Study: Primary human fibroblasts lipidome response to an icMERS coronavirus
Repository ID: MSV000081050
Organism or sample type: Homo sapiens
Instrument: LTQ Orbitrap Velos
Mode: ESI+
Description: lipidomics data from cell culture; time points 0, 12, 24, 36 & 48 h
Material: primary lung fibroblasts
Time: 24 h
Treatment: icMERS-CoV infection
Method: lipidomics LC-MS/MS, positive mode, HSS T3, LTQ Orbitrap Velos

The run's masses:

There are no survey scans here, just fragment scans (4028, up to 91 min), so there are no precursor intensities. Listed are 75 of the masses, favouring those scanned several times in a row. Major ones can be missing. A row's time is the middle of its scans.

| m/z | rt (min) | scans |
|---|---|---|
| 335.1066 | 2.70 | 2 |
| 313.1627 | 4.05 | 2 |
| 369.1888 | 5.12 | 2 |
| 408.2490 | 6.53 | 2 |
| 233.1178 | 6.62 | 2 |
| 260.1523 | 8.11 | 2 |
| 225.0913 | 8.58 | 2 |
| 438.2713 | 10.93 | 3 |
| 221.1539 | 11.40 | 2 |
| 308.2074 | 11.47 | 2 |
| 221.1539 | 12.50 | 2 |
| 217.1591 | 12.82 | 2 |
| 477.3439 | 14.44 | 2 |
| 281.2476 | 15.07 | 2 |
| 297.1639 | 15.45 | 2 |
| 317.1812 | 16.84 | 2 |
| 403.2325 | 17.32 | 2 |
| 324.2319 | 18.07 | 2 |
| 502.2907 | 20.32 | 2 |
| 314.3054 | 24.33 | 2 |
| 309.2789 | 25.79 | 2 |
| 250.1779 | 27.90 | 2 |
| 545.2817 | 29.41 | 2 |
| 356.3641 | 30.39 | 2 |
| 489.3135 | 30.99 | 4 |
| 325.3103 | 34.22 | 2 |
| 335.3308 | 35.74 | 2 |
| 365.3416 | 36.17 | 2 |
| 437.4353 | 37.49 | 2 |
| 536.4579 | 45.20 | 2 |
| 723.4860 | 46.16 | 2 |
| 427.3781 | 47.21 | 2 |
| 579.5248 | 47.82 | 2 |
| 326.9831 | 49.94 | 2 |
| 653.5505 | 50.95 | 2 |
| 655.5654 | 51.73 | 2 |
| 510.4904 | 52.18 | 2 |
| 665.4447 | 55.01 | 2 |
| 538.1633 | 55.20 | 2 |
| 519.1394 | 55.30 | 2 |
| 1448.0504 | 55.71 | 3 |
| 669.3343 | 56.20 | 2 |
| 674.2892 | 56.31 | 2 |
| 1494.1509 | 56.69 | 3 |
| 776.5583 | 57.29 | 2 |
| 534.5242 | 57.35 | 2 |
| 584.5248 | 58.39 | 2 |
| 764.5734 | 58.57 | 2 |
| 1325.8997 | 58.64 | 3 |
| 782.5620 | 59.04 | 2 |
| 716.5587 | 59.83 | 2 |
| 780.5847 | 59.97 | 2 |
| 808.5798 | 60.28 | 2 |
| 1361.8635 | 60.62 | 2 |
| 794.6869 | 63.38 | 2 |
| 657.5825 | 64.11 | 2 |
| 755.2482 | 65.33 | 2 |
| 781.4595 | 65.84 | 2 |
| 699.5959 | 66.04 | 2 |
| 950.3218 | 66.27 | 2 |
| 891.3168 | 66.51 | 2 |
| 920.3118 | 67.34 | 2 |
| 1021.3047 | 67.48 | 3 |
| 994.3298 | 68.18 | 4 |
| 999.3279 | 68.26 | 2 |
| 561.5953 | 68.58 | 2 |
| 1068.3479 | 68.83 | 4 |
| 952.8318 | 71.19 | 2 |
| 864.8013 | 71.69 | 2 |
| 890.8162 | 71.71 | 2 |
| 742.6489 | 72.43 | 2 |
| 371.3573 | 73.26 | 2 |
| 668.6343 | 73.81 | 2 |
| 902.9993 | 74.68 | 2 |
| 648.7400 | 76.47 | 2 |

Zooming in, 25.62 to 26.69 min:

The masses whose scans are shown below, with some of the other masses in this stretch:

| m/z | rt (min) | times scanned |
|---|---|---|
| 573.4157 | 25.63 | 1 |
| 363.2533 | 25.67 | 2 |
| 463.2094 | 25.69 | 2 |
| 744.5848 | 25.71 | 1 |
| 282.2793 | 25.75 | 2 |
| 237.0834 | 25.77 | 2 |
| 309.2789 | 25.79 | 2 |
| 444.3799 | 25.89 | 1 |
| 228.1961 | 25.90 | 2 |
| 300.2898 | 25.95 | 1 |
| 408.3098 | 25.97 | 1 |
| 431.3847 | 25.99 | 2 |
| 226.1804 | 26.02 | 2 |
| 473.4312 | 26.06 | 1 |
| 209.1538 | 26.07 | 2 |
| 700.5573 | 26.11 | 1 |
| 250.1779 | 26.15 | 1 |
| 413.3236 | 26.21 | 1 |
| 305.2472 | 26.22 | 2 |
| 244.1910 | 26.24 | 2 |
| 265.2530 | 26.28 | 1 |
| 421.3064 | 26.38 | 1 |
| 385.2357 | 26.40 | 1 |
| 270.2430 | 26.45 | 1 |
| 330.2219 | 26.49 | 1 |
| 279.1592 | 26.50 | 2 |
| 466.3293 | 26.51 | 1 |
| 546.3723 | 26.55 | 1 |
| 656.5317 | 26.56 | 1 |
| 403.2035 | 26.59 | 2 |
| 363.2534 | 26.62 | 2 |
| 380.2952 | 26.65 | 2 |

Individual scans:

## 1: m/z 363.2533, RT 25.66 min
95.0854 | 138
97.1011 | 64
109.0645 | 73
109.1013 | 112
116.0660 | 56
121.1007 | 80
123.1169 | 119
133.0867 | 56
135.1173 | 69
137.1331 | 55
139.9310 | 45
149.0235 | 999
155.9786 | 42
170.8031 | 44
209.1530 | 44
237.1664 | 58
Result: Likely formula C22H34O4 ([M+H]+, ion C22H35O4+). Estimated probability 0.83.
Peak assignments: 209.1530 = C13H21O2+ loss of C9H14O2; 149.0235 = C8H5O3+; 137.1331 = C10H17+; 135.1173 = C10H15+; 123.1169 = C9H15+; 121.1007 = C9H13+; 109.1013 = C8H13+; 109.0645 = C7H9O+; 97.1011 = C7H13+; 95.0854 = C7H11+

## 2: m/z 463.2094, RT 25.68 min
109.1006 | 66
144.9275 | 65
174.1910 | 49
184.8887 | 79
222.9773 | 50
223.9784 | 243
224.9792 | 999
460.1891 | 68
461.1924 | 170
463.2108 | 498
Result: Fragments with one fitting formula: 109.1006 C8H13+. No formula scored well. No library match.

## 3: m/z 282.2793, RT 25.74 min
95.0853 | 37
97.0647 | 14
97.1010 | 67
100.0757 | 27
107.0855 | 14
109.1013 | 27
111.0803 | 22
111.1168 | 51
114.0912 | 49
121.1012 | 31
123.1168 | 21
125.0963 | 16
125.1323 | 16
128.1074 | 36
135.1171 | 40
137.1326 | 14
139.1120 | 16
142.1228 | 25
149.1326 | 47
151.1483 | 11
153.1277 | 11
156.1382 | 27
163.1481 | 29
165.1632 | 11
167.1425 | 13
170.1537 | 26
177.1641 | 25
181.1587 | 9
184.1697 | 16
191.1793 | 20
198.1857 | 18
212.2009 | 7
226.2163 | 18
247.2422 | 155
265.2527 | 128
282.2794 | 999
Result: A weak lead: FA 18:1 amide, C18H35NO, [M+H]+. Estimated probability 0.53.
Peak assignments: 282.2794 = C18H36NO+ (precursor); 265.2527 = C18H33O+ loss of NH3; 247.2422 = C18H31+ loss of H2O + NH3; 226.2163 = C14H28NO+ loss of C4H8; 212.2009 = C13H26NO+ loss of C5H10; 198.1857 = C12H24NO+ loss of C6H12; 184.1697 = C11H22NO+ loss of C7H14; 181.1587 = C12H21O+ loss of C6H15N; 170.1537 = C10H20NO+ loss of C8H16; 167.1425 = C11H19O+ loss of C7H17N; 165.1632 = C12H21+ loss of C6H15NO; 156.1382 = C9H18NO+ loss of C9H18; 153.1277 = C10H17O+ loss of C8H19N; 151.1483 = C11H19+ loss of C7H17NO; 149.1326 = C11H17+; 142.1228 = C8H16NO+ loss of C10H20; 139.1120 = C9H15O+ loss of C9H21N; 137.1326 = C10H17+ loss of C8H19NO; 135.1171 = C10H15+; 128.1074 = C7H14NO+ loss of C11H22; 125.1323 = C9H17+ loss of C9H19NO; 125.0963 = C8H13O+ loss of C10H23N; 123.1168 = C9H15+ loss of C9H21NO; 121.1012 = C9H13+; 114.0912 = C6H12NO+ loss of C12H24; 111.1168 = C8H15+ loss of C10H21NO; 111.0803 = C7H11O+ loss of C11H25N; 109.1013 = C8H13+ loss of C10H23NO; 107.0855 = C8H11+; 100.0757 = C5H10NO+ loss of C13H26; 97.1010 = C7H13+ loss of C11H23NO; 97.0647 = C6H9O+ loss of C12H27N; 95.0853 = C7H11+ loss of C11H25NO

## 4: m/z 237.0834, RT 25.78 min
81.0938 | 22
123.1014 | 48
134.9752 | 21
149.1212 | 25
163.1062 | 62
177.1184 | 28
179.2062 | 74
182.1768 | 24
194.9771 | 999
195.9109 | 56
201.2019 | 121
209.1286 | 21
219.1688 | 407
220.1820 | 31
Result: Reads as inorganic or metal-containing ion. This scan alone may not settle the call. Estimated probability 0.91.

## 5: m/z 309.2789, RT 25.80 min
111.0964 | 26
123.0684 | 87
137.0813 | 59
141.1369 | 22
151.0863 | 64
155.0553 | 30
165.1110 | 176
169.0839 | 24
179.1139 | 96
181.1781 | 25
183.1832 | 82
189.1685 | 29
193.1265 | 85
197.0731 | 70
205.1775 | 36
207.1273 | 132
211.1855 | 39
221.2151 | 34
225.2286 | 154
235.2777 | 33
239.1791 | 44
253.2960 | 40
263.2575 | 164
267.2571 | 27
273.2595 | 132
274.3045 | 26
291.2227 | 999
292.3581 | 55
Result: Ion formula C20H37O2+; adduct and structure open. This scan alone may not settle the call. Some main peaks are unassigned, so the spectrum may be mixed.

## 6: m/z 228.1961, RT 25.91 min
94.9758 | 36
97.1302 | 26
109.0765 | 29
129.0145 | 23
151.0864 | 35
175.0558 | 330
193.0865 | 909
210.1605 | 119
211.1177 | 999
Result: Tentative composition C13H26NO2+. This scan alone may not settle the call. Some main peaks are unassigned, so the spectrum may be mixed.

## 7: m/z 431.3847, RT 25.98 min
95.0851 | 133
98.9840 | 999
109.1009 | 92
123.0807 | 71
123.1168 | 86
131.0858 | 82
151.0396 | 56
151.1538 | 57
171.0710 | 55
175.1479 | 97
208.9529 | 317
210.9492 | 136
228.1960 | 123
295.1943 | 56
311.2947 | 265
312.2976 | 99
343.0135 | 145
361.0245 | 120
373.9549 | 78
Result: Fragments with one fitting formula: 131.0858 C10H11+, 123.1168 C9H15+, 123.0807 C8H11O+, 109.1009 C8H13+, 95.0851 C7H11+. No formula scored well. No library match.

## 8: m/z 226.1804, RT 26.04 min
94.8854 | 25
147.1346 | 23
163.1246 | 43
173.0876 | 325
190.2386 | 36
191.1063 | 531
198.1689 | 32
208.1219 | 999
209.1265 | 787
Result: Ion formula C13H24NO2+; adduct and structure open. This scan alone may not settle the call. Some main peaks are unassigned, so the spectrum may be mixed.

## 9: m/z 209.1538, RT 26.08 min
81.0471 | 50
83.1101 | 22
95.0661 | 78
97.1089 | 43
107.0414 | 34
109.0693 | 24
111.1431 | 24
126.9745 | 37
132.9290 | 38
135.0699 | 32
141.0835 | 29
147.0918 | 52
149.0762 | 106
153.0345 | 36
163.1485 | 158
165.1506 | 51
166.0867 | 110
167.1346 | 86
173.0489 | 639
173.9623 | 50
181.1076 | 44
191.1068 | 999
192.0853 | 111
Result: Tentative composition C13H21O2+. Some main peaks are unassigned, so the spectrum may be mixed.

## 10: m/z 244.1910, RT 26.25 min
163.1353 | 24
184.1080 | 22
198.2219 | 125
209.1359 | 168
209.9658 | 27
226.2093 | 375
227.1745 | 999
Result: Tentative composition C13H26NO3+. Some main peaks are unassigned, so the spectrum may be mixed.

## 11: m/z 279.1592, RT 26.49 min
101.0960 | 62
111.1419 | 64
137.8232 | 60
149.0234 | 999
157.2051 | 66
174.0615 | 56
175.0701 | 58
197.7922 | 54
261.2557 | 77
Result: Likely formula C16H22O4 ([M+H]+, ion C16H23O4+). Estimated probability 0.92. Class: Benzene and substituted derivatives.
Peak assignments: 149.0234 = C8H5O3+ loss of C8H18O; 101.0960 = C6H13O+ loss of C10H10O3

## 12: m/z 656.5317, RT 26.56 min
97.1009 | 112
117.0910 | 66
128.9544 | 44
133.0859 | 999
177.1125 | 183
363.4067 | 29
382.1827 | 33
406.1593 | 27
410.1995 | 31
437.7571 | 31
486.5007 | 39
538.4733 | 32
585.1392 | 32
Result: Likely formula C34H70O10 ([M+NH4]+, ion C34H74NO10+). Estimated probability 0.92. Class: Organooxygen compounds.
Peak assignments: 117.0910 = C6H13O2+; 97.1009 = C7H13+
Ranked candidates for C34H70O10 [M+NH4]+: CCCCCCCCCCCCCCCCOCCOCCOCCOCCOCCOCCOCCOCCOCCO, p=46%; CCCCCCCCCCCCCCCCC(O)COCCOCCOCCOCCOCCOCCOCCOCCO, p=4%; none of these, p=50%

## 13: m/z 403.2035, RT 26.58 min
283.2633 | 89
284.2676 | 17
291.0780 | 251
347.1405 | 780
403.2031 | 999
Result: Tentative composition C23H32O4P+. Estimated probability 0.60.
Peak assignments: 403.2031 = C23H32O4P+ (precursor); 347.1405 = C19H24O4P+ loss of C4H8; 291.0780 = C15H16O4P+ loss of C8H16
Ranked candidates for C23H31O4P [M+H]+: Cc1cc2c(c(C(C)(C)C)c1)OP(=O)(O)Oc1c(cc(C)cc1C(C)(C)C)C2, p=16%; none of these, p=84%

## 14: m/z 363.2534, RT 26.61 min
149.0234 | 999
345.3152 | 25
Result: Ion formula C22H35O4+; adduct and structure open. Estimated probability 0.99. Class: Benzene and substituted derivatives.
Peak assignments: 149.0234 = C8H5O3+

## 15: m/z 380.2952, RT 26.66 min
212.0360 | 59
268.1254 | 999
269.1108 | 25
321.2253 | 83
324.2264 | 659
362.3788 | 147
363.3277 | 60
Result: Ion formula C26H38NO+; adduct and structure open. This scan alone may not settle the call. Some main peaks are unassigned, so the spectrum may be mixed.

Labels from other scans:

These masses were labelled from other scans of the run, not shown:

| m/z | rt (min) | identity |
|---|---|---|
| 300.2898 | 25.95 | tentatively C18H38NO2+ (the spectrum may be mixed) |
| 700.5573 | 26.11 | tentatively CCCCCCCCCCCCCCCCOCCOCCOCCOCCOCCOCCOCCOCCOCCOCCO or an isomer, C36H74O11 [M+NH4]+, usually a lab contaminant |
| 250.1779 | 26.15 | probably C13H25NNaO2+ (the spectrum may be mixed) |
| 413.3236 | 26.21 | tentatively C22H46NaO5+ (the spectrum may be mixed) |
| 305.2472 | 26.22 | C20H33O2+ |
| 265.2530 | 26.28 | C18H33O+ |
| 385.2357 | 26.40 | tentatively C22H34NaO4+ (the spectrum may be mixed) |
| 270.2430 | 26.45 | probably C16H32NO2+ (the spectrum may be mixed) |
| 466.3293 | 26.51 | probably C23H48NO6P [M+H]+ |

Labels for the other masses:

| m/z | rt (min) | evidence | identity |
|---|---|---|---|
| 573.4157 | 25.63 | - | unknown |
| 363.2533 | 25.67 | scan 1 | probably C22H34O4 [M+H]+ |
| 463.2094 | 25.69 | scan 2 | unknown |
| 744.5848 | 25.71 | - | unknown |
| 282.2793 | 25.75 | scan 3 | tentatively FA 18:1 amide, C18H35NO [M+H]+, usually a lab contaminant |
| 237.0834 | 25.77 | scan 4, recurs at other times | probably an inorganic or metal-containing ion (perhaps background, or a peak's tail) |
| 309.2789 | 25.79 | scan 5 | probably C20H37O2+ (the spectrum may be mixed) |
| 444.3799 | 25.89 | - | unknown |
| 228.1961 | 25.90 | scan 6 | tentatively C13H26NO2+ (the spectrum may be mixed) |
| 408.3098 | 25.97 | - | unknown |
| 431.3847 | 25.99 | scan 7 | unknown |
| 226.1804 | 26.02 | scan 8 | probably C13H24NO2+ (the spectrum may be mixed) |
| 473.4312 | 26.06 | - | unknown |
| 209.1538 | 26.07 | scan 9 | tentatively C13H21O2+ (the spectrum may be mixed) |
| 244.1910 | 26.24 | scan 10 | tentatively C13H26NO3+ (the spectrum may be mixed) |
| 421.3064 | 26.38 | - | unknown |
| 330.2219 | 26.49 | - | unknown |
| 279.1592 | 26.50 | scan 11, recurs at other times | probably C16H22O4 [M+H]+ (perhaps background, or a peak's tail) |
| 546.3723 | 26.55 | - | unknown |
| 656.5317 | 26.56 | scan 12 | probably C34H70O10 [M+NH4]+ |
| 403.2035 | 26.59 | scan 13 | tentatively C23H32O4P+ |
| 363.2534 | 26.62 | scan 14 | C22H35O4+ |
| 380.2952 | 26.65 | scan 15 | probably C26H38NO+ (the spectrum may be mixed) |